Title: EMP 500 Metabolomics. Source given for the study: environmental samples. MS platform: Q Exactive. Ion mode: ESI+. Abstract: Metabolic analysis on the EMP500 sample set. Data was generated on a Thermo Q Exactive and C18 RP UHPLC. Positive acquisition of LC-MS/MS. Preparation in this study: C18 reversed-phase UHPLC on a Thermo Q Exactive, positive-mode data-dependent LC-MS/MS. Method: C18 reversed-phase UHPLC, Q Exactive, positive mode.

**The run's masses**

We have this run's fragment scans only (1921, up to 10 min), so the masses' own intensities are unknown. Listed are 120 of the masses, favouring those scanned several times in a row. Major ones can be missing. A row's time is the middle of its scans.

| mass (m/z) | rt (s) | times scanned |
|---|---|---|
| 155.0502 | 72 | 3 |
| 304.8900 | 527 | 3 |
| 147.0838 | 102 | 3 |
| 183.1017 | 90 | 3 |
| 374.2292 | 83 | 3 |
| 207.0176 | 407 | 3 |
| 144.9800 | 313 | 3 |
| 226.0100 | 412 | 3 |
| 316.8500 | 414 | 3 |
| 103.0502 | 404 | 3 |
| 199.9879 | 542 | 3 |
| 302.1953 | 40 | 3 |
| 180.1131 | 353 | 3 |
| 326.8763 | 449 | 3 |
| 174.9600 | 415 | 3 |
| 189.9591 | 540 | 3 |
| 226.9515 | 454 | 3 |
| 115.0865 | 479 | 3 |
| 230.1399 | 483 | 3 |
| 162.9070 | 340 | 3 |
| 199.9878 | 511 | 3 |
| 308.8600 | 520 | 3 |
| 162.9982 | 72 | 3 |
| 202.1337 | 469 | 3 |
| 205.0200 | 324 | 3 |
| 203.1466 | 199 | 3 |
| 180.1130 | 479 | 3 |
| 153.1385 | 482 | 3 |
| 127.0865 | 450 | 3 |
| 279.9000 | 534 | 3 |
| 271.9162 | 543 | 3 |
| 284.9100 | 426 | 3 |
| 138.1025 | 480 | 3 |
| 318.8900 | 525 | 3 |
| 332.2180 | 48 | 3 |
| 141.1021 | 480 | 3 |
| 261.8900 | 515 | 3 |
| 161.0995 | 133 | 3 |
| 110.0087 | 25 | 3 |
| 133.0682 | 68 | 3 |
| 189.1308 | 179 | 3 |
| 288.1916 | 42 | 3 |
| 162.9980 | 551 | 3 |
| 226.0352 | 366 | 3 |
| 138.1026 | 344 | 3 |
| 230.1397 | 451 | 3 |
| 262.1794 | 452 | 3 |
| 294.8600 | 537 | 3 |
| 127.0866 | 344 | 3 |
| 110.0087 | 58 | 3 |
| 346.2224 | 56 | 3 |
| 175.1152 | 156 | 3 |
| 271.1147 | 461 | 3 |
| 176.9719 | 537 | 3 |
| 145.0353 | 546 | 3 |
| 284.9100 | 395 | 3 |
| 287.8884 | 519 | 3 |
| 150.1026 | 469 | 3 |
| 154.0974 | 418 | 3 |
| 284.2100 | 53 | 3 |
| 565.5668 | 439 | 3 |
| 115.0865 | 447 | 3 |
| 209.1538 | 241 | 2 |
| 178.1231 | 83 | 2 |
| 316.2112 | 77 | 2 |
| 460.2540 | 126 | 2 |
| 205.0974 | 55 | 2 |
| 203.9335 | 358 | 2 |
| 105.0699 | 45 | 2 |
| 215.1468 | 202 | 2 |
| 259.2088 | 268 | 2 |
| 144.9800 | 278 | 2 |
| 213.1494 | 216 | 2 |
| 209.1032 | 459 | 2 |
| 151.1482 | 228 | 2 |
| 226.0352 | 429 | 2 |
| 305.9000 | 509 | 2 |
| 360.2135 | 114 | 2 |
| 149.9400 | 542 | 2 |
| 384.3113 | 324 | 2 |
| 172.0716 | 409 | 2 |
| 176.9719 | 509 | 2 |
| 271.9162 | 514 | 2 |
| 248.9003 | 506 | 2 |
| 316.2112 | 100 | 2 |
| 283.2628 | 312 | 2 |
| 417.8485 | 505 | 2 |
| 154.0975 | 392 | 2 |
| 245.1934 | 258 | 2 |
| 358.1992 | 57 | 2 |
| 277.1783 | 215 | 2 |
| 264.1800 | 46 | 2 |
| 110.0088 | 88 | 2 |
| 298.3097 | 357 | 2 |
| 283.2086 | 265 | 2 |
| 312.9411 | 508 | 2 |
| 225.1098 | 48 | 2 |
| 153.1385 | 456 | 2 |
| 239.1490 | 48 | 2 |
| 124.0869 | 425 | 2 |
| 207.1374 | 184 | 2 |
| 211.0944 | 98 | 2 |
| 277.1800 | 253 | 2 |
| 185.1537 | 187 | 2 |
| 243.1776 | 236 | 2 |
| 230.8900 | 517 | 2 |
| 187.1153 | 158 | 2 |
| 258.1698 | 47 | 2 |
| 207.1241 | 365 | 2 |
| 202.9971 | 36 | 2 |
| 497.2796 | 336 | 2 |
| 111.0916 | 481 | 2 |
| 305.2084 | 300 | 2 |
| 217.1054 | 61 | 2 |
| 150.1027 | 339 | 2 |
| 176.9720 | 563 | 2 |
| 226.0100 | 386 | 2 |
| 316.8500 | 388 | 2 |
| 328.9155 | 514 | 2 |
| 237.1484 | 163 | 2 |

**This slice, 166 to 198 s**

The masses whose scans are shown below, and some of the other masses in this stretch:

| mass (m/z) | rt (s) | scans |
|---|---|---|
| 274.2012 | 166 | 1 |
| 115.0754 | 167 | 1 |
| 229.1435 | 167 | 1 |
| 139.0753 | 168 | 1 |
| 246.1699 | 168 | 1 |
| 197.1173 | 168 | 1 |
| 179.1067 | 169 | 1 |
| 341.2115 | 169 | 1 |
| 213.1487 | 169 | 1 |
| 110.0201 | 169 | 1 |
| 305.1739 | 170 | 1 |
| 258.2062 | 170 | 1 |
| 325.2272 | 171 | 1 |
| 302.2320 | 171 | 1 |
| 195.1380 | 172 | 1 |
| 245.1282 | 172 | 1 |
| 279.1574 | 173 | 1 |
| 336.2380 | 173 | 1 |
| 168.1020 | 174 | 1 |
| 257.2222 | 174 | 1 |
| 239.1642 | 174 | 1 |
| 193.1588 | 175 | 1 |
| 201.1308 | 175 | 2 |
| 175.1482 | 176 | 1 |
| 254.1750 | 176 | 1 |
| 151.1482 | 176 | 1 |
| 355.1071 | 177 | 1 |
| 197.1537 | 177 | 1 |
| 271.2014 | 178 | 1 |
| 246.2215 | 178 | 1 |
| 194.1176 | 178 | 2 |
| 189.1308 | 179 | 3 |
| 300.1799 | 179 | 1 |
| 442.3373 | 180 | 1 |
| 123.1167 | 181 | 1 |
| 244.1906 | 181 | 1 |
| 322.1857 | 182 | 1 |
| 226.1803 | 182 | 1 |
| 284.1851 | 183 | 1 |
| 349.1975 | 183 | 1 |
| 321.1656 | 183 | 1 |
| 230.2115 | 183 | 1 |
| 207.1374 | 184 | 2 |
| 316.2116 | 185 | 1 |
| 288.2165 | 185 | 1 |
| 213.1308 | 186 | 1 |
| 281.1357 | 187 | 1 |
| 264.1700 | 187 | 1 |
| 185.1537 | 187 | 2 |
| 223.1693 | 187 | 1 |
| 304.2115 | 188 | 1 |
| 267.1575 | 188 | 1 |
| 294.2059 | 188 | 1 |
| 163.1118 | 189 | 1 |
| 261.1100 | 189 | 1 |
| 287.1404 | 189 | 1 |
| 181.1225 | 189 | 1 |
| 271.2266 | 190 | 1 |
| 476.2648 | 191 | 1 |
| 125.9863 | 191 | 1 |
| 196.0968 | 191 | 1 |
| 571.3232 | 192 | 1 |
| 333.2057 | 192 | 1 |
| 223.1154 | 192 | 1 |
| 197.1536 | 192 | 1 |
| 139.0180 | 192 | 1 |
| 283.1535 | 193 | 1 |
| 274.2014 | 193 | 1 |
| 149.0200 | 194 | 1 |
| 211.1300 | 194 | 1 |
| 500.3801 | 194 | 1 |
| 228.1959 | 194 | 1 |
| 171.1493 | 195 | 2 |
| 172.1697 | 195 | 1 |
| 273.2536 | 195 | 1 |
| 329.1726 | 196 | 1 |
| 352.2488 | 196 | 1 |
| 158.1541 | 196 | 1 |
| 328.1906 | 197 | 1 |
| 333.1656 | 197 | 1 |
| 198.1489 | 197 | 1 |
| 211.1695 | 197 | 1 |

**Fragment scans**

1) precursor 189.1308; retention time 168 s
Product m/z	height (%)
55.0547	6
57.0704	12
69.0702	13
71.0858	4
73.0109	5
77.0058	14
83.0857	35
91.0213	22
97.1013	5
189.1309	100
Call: C10H21OS+; most likely C10H20OS as [M+H]+. No structure assigned.
Peaks:
  55.0547 C4H7+
  57.0704 C4H9+
  69.0702 C5H9+
  71.0858 C5H11+
  73.0109 C3H5S+
  77.0058 C2H5OS+
  83.0857 C6H11+
  91.0213 C3H7OS+
  97.1013 C7H13+
  189.1309 C10H21OS+ precursor

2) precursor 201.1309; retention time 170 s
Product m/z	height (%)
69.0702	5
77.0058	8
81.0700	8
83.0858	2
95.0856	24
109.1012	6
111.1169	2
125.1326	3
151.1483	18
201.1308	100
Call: Composition C11H21OS+; not identified further.
Peaks:
  69.0702 C5H9+
  77.0058 C2H5OS+
  81.0700 C6H9+
  83.0858 C6H11+
  95.0856 C7H11+
  109.1012 C8H13+
  111.1169 C8H15+
  125.1326 C9H17+
  151.1483 C11H19+
  201.1308 C11H21OS+ precursor

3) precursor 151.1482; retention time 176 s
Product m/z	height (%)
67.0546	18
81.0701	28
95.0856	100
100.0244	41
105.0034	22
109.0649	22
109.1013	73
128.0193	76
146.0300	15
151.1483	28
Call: Composition C11H19+; not identified further.
Peaks:
  67.0546 C5H7+
  81.0701 C6H9+
  95.0856 C7H11+
  109.1013 C8H13+
  151.1483 C11H19+ precursor

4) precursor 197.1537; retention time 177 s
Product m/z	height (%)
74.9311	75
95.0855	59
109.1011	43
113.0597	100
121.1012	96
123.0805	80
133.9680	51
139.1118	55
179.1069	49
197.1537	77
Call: Composition C12H21O2+; not identified further.
Peaks:
  95.0855 C7H11+
  109.1011 C8H13+
  113.0597 C6H9O2+
  121.1012 C9H13+
  123.0805 C8H11O+
  139.1118 C9H15O+
  197.1537 C12H21O2+ precursor

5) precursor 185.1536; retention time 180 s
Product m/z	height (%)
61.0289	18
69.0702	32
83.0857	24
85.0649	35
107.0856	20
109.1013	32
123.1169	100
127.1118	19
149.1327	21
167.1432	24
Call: C11H21O2+; most likely C11H20O2 as [M+H]+. No structure assigned.
Peaks:
  61.0289 C2H5O2+
  69.0702 C5H9+
  83.0857 C6H11+
  85.0649 C5H9O+
  107.0856 C8H11+
  109.1013 C8H13+
  123.1169 C9H15+
  127.1118 C8H15O+
  149.1327 C11H17+
  167.1432 C11H19O+

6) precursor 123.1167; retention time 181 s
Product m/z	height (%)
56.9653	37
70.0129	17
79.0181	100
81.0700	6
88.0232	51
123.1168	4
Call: Ion formula probably C9H15+. Much of the strong signal is not assigned to this ion.

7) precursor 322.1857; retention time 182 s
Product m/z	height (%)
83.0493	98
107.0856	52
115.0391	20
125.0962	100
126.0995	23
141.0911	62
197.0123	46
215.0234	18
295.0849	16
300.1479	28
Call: C14H28NO7+; most likely C14H24O7 as [M+NH4]+. No structure assigned. This scan alone may not settle the call.
Peaks:
  83.0493 C5H7O+
  107.0856 C8H11+
  115.0391 C5H7O3+
  125.0962 C8H13O+
  141.0911 C8H13O2+

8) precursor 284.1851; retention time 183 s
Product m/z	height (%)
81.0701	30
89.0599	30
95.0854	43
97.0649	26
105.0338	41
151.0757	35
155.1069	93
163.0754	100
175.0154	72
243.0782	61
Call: Ion formula probably C15H26NO4+.
Peaks:
  81.0701 C6H9+
  95.0854 C7H11+
  97.0649 C6H9O+
  105.0338 C7H5O+
  151.0757 C9H11O2+
  155.1069 C9H15O2+

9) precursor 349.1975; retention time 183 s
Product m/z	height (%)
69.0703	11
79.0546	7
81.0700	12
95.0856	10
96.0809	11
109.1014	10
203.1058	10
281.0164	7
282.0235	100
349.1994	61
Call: Ion formula probably C18H30NaO5+. This ion alone may not settle the call. Much of the strong signal is not assigned to this ion.

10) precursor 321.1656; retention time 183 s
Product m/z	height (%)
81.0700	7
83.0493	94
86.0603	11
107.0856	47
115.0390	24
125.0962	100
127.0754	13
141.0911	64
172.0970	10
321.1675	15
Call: C13H25N2O7+; most likely C13H21NO7 as [M+NH4]+. No structure assigned. This ion alone may not settle the call.
Peaks:
  81.0700 C6H9+
  83.0493 C5H7O+
  86.0603 C4H8NO+
  107.0856 C8H11+
  115.0390 C5H7O3+
  125.0962 C8H13O+
  127.0754 C7H11O2+
  141.0911 C8H13O2+
  172.0970 C8H14NO3+
  321.1675 C13H25N2O7+ precursor

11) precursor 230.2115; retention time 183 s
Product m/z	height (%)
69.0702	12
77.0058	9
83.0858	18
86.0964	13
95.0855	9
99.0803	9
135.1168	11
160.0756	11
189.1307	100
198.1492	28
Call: Ion formula probably C13H28NO2+.

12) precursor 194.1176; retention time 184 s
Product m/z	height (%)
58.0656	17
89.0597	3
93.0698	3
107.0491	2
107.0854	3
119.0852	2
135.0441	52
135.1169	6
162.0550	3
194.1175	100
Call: Composition C11H16NO2+; not identified further.
Peaks:
  58.0656 C3H8N+
  93.0698 C7H9+
  107.0491 C7H7O+
  107.0854 C8H11+
  119.0852 C9H11+
  135.0441 C8H7O2+
  135.1169 C10H15+
  194.1175 C11H16NO2+ precursor

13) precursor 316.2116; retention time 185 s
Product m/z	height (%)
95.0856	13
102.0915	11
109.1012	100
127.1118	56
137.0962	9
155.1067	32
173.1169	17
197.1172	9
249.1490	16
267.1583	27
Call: Ion formula probably C16H30NO5+.
Peaks:
  95.0856 C7H11+
  102.0915 C5H12NO+
  109.1012 C8H13+
  127.1118 C8H15O+
  137.0962 C9H13O+
  155.1067 C9H15O2+
  173.1169 C9H17O3+
  197.1172 C11H17O3+
  249.1490 C15H21O3+
  267.1583 C15H23O4+

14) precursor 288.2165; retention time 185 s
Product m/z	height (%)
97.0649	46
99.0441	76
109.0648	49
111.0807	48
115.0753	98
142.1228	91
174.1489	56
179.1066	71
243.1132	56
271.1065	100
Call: Ion formula probably C15H30NO4+.
Peaks:
  97.0649 C6H9O+
  99.0441 C5H7O2+
  109.0648 C7H9O+
  111.0807 C7H11O+
  115.0753 C6H11O2+
  142.1228 C8H16NO+
  174.1489 C9H20NO2+

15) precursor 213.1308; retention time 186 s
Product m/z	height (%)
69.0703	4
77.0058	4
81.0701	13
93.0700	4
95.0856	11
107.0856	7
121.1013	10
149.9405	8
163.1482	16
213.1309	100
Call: C12H21OS+; most likely C12H20OS as [M+H]+. No structure assigned. This scan alone may not settle the call.
Peaks:
  69.0703 C5H9+
  77.0058 C2H5OS+
  81.0701 C6H9+
  93.0700 C7H9+
  95.0856 C7H11+
  107.0856 C8H11+
  121.1013 C9H13+
  163.1482 C12H19+
  213.1309 C12H21OS+ precursor

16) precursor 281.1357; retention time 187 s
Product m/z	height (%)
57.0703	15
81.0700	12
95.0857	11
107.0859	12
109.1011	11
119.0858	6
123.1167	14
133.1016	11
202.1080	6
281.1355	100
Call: Composition C13H22NaO5+; not identified further. This ion alone may not settle the call.
Peaks:
  57.0703 C4H9+
  81.0700 C6H9+
  95.0857 C7H11+
  107.0859 C8H11+
  109.1011 C8H13+
  119.0858 C9H11+
  123.1167 C9H15+
  133.1016 C10H13+
  281.1355 C13H22NaO5+ precursor

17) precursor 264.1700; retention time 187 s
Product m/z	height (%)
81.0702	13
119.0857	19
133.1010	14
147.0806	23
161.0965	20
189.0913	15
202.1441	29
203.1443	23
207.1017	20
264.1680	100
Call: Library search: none. Formula: undetermined. Low-mass fragments fit 133.1010 C10H13+, 119.0857 C9H11+, 81.0702 C6H9+.

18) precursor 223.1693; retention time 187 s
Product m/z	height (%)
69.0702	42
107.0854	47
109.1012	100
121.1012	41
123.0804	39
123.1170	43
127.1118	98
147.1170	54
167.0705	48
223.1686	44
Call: C14H23O2+; most likely C14H22O2 as [M+H]+. No structure assigned.
Peaks:
  69.0702 C5H9+
  107.0854 C8H11+
  109.1012 C8H13+
  121.1012 C9H13+
  123.0804 C8H11O+
  123.1170 C9H15+
  127.1118 C8H15O+
  147.1170 C11H15+
  223.1686 C14H23O2+ precursor

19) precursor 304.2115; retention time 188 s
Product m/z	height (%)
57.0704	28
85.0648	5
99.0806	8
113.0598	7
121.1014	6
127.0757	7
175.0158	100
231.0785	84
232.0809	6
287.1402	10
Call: Ion formula probably C15H30NO5+. This scan alone may not settle the call. Much of the strong signal is not assigned to this ion.

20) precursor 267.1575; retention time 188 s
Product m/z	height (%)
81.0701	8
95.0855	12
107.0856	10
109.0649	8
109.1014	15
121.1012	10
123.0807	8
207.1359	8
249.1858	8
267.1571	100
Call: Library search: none. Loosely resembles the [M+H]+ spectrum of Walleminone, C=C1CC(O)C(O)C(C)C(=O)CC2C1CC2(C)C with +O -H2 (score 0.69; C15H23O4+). Tentative formulas, best first: C13H24NaO4+, score 0.10. Mass differences fit C2H4O2 to 207.1359. Low-mass fragments fit 123.0807 C8H11O+, 121.1012 C9H13+, 109.1014 C8H13+, 107.0856 C8H11+, 95.0855 C7H11+, 81.0701 C6H9+.

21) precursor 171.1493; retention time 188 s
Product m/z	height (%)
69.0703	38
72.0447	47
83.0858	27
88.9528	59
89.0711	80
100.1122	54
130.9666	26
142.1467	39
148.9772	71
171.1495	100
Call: C9H19N2O+; most likely C9H18N2O as [M+H]+. No structure assigned.
Peaks:
  69.0703 C5H9+
  72.0447 C3H6NO+
  83.0858 C6H11+
  89.0711 C3H9N2O+
  100.1122 C6H14N+
  171.1495 C9H19N2O+ precursor
Possible structures for C9H18N2O [M+H]+ (probability):
  3-Cyclohexyl-1,1-dimethylurea, CN(C)C(=O)NC1CCCCC1, p=0.32
  1-Cyclohexyl-3-ethylurea, CCNC(=O)NC1CCCCC1, p=0.04
  other, p=0.64

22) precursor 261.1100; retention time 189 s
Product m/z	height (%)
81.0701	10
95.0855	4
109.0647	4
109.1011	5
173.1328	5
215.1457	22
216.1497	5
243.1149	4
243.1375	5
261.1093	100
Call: Ion formula probably C13H18NaO4+. This scan alone may not settle the call.
Peaks:
  81.0701 C6H9+
  95.0855 C7H11+
  109.0647 C7H9O+
  109.1011 C8H13+
  261.1093 C13H18NaO4+ precursor

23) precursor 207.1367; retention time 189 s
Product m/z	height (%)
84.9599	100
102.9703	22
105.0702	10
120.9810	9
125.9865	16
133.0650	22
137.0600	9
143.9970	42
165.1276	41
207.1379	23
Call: C13H19O2+; most likely C13H18O2 as [M+H]+. No structure assigned. Much of the strong signal is not assigned to this ion.

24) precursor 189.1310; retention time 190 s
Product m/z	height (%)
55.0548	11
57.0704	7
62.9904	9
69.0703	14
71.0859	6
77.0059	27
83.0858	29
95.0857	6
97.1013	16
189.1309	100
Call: C10H21OS+; most likely C10H20OS as [M+H]+. No structure assigned.
Peaks:
  55.0548 C4H7+
  57.0704 C4H9+
  62.9904 CH3OS+
  69.0703 C5H9+
  71.0859 C5H11+
  77.0059 C2H5OS+
  83.0858 C6H11+
  95.0857 C7H11+
  97.1013 C7H13+
  189.1309 C10H21OS+ precursor

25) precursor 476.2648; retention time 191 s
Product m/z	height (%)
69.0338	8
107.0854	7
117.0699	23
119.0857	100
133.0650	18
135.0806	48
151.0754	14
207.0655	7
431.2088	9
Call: Ion formula probably C26H38NO7+.
Peaks:
  69.0338 C4H5O+
  107.0854 C8H11+
  117.0699 C9H9+
  119.0857 C9H11+
  133.0650 C9H9O+
  135.0806 C9H11O+
  151.0754 C9H11O2+
  207.0655 C11H11O4+
  431.2088 C24H31O7+

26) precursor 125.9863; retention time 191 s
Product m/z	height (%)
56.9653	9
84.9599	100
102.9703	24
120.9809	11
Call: Reads as calcium adduct ion (CaC3H4NO2+).

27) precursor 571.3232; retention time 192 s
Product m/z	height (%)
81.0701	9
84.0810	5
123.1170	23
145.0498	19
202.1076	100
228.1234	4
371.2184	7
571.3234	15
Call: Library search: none. Tentative formulas, best first: C28H47N2O10+, score 0.57. Under C28H47N2O10+: peaks explained: 371.2184 C18H31N2O6+, 228.1234 C11H18NO4+, 202.1076 C9H16NO4+, 145.0498 C6H9O4+, 123.1170 C9H15+, 84.0810 C5H10N+, 81.0701 C6H9+.

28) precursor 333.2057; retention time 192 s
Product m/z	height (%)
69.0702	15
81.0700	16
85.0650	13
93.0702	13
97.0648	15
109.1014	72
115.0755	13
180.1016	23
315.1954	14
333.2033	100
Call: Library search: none. Formula: undetermined. Mass differences fit H2O to 315.1954. Low-mass fragments fit 109.1014 C8H13+, 93.0702 C7H9+, 85.0650 C5H9O+, 81.0700 C6H9+, 69.0702 C5H9+.

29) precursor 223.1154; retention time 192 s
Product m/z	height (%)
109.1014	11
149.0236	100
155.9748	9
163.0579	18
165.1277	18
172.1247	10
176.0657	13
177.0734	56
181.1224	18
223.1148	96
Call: C13H19OS+; most likely C13H18OS as [M+H]+. No structure assigned. This scan alone may not settle the call.
Peaks:
  109.1014 C8H13+
  163.0579 C10H11S+
  165.1277 C11H17O+
  172.1247 C13H16+•
  176.0657 C11H12S+•
  177.0734 C11H13S+
  223.1148 C13H19OS+ precursor

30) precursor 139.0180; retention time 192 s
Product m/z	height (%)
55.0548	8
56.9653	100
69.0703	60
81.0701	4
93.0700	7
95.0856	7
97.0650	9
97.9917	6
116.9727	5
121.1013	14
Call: Reads as calcium adduct ion (CaC4H7N2O+).

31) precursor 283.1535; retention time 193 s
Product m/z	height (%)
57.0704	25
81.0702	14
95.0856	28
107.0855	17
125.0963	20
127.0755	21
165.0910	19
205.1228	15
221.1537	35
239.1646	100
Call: Ion formula probably C15H23O5+.
Peaks:
  57.0704 C4H9+
  81.0702 C6H9+
  95.0856 C7H11+
  107.0855 C8H11+
  125.0963 C8H13O+
  127.0755 C7H11O2+
  165.0910 C10H13O2+
  205.1228 C13H17O2+
  221.1537 C14H21O2+
  239.1646 C14H23O3+

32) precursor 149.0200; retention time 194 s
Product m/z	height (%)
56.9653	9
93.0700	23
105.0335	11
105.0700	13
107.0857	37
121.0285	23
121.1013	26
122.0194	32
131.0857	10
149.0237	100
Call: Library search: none. Formula: undetermined.

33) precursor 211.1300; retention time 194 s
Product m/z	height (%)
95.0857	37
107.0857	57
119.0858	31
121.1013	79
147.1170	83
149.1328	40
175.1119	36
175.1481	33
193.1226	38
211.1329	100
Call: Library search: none. Formula: undetermined.

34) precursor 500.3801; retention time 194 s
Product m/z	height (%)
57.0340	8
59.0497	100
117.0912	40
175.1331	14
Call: Likely PPG (8), CC(O)COC(C)COC(C)COC(C)COC(C)COC(C)COC(C)COC(C)CO (C24H50O9, [M+NH4]+). Class: Organooxygen compounds.
Peaks:
  57.0340 C3H5O+
  59.0497 C3H7O+
  117.0912 C6H13O2+
  175.1331 C9H19O3+
Possible structures for C24H50O9 [M+NH4]+ (probability):
  PPG (8), CC(O)COC(C)COC(C)COC(C)COC(C)COC(C)COC(C)COC(C)CO, p=0.72
  CC(O)COC(C)COC(C)COC(C)COCC(C)OCC(C)OCC(C)OCC(C)O, p=0.06
  other, p=0.22

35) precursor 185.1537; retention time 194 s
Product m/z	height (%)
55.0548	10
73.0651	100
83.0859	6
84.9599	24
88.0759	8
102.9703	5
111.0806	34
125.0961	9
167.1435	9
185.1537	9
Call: C11H21O2+; most likely C11H20O2 as [M+H]+. No structure assigned.
Peaks:
  55.0548 C4H7+
  73.0651 C4H9O+
  83.0859 C6H11+
  111.0806 C7H11O+
  125.0961 C8H13O+
  167.1435 C11H19O+
  185.1537 C11H21O2+ precursor
Possible structures for C11H20O2 [M+H]+ (probability):
  7-hydroxy-6-methyldec-1-en-5-one, C=CCCC(=O)C(C)C(O)CCC, p=0.06
  4-methyl-2-(4-methylpent-3-enyl)-1,3-dioxane, CC(C)=CCCC1OCCC(C)O1, p=0.05
  other, p=0.89

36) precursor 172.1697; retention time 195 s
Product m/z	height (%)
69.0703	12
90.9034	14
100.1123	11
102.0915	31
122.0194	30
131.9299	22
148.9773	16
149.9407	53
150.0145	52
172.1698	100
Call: C10H22NO+; most likely C10H21NO as [M+H]+. No structure assigned. Much of the strong signal is not assigned to this ion.

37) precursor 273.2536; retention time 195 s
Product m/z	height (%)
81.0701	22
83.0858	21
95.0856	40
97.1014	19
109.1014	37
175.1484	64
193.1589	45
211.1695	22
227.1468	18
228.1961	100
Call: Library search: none. Tentative formulas, best first: C15H33N2O2+, score 0.09. Mass differences fit C2H7N to 228.1961. Low-mass fragments fit 109.1014 C8H13+, 97.1014 C7H13+, 95.0856 C7H11+, 83.0858 C6H11+, 81.0701 C6H9+.

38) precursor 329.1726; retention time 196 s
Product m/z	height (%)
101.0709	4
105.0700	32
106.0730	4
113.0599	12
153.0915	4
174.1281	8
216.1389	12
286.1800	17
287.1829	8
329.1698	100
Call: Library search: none. Formula: undetermined. Low-mass fragments fit 174.1281 C12H16N+, 105.0700 C8H9+, 101.0709 C4H9N2O+.

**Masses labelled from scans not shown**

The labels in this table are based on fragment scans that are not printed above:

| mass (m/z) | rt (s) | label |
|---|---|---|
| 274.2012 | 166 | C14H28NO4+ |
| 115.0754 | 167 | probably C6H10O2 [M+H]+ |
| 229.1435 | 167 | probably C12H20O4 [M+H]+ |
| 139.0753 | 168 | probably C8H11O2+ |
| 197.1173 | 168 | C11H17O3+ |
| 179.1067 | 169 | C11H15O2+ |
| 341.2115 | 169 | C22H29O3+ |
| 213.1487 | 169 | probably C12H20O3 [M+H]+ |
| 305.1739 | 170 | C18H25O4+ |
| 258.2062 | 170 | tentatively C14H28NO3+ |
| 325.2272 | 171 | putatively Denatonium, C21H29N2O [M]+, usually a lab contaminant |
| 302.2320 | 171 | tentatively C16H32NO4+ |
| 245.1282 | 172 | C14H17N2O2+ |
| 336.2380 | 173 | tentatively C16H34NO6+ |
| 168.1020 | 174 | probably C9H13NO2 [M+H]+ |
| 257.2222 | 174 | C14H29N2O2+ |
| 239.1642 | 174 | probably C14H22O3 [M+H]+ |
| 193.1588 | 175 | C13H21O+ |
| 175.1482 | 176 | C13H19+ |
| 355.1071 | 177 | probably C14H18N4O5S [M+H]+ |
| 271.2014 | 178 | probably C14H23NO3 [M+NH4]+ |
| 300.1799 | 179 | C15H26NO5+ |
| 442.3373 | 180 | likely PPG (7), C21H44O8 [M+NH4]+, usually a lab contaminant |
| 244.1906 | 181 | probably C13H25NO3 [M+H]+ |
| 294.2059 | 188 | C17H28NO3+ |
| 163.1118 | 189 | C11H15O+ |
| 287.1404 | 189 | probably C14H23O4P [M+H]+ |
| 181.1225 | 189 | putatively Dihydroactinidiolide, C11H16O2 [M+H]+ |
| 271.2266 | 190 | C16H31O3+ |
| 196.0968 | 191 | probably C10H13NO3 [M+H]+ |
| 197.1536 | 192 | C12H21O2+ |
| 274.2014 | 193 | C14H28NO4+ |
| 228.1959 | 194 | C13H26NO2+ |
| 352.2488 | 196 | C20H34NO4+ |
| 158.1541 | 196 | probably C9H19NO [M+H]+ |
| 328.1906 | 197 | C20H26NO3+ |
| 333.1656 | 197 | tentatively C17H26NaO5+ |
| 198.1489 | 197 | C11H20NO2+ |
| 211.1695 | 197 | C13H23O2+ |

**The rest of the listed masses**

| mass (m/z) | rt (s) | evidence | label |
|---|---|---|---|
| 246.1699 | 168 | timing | probably [M+NH4]+ of the molecule that gives 229.1435 (C12H20O4) |
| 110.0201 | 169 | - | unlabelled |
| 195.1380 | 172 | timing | probably [M+H-H2O]+ of the molecule that gives 213.1487 (C12H20O3) |
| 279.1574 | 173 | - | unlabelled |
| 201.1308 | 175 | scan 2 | C11H21OS+ |
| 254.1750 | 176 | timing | probably [M+H]+ of the molecule that gives 271.2014 (C14H23NO3) |
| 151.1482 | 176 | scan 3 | C11H19+ |
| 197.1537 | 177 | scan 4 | C12H21O2+ |
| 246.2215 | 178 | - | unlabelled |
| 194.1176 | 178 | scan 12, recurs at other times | C11H16NO2+ (perhaps background, or a peak's tail) |
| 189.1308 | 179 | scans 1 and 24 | probably C10H20OS [M+H]+ |
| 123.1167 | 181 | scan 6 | tentatively C9H15+ (the spectrum may be mixed) |
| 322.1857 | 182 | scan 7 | probably C14H24O7 [M+NH4]+ |
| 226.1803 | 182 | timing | probably [M+H-H2O]+ of the molecule that gives 244.1906 (C13H25NO3) |
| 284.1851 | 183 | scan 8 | tentatively C15H26NO4+ |
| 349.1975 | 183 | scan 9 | tentatively C18H30NaO5+ (the spectrum may be mixed) |
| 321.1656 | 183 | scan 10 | probably C13H21NO7 [M+NH4]+ |
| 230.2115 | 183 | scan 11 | tentatively C13H28NO2+ |
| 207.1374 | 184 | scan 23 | probably C13H18O2 [M+H]+ (the spectrum may be mixed) |
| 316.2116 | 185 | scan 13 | tentatively C16H30NO5+ |
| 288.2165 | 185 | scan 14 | tentatively C15H30NO4+ |
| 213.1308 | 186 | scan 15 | probably C12H20OS [M+H]+ |
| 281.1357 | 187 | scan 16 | probably C13H22NaO5+ |
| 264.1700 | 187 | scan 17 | unlabelled |
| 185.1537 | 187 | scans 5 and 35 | probably C11H20O2 [M+H]+ |
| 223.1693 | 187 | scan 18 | probably C14H22O2 [M+H]+ |
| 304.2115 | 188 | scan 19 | tentatively C15H30NO5+ (the spectrum may be mixed) |
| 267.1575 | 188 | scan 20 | unlabelled |
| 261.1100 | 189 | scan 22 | tentatively C13H18NaO4+ |
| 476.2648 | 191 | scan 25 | tentatively C26H38NO7+ |
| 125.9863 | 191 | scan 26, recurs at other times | probably a calcium adduct ion (perhaps background, or a peak's tail) |
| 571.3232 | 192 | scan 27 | unlabelled |
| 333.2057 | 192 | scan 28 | unlabelled |
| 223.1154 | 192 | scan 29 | probably C13H18OS [M+H]+ |
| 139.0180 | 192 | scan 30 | probably a calcium adduct ion |
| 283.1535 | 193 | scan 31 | tentatively C15H23O5+ |
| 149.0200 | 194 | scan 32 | unlabelled |
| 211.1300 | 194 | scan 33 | unlabelled |
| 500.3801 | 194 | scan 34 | likely PPG (8), C24H50O9 [M+NH4]+, usually a lab contaminant |
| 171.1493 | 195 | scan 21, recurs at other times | probably C9H18N2O [M+H]+ (perhaps background, or a peak's tail) |
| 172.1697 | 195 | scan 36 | probably C10H21NO [M+H]+ (the spectrum may be mixed) |
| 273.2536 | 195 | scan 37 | unlabelled |
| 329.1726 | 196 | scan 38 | unlabelled |

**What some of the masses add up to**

- At 167 s, 2 masses probably come from one molecule, C12H20O4: 229.1435 [M+H]+ and 246.1699 [M+NH4]+.
- At 169 s, 2 masses probably come from one molecule, C12H20O3: 213.1487 [M+H]+ and 195.1380 [M+H-H2O]+.
- At 178 s, 2 masses probably come from one molecule, C14H23NO3: 271.2014 [M+NH4]+ and 254.1750 [M+H]+.
- At 181 s, 2 masses probably come from one molecule, C13H25NO3: 244.1906 [M+H]+ and 226.1803 [M+H-H2O]+.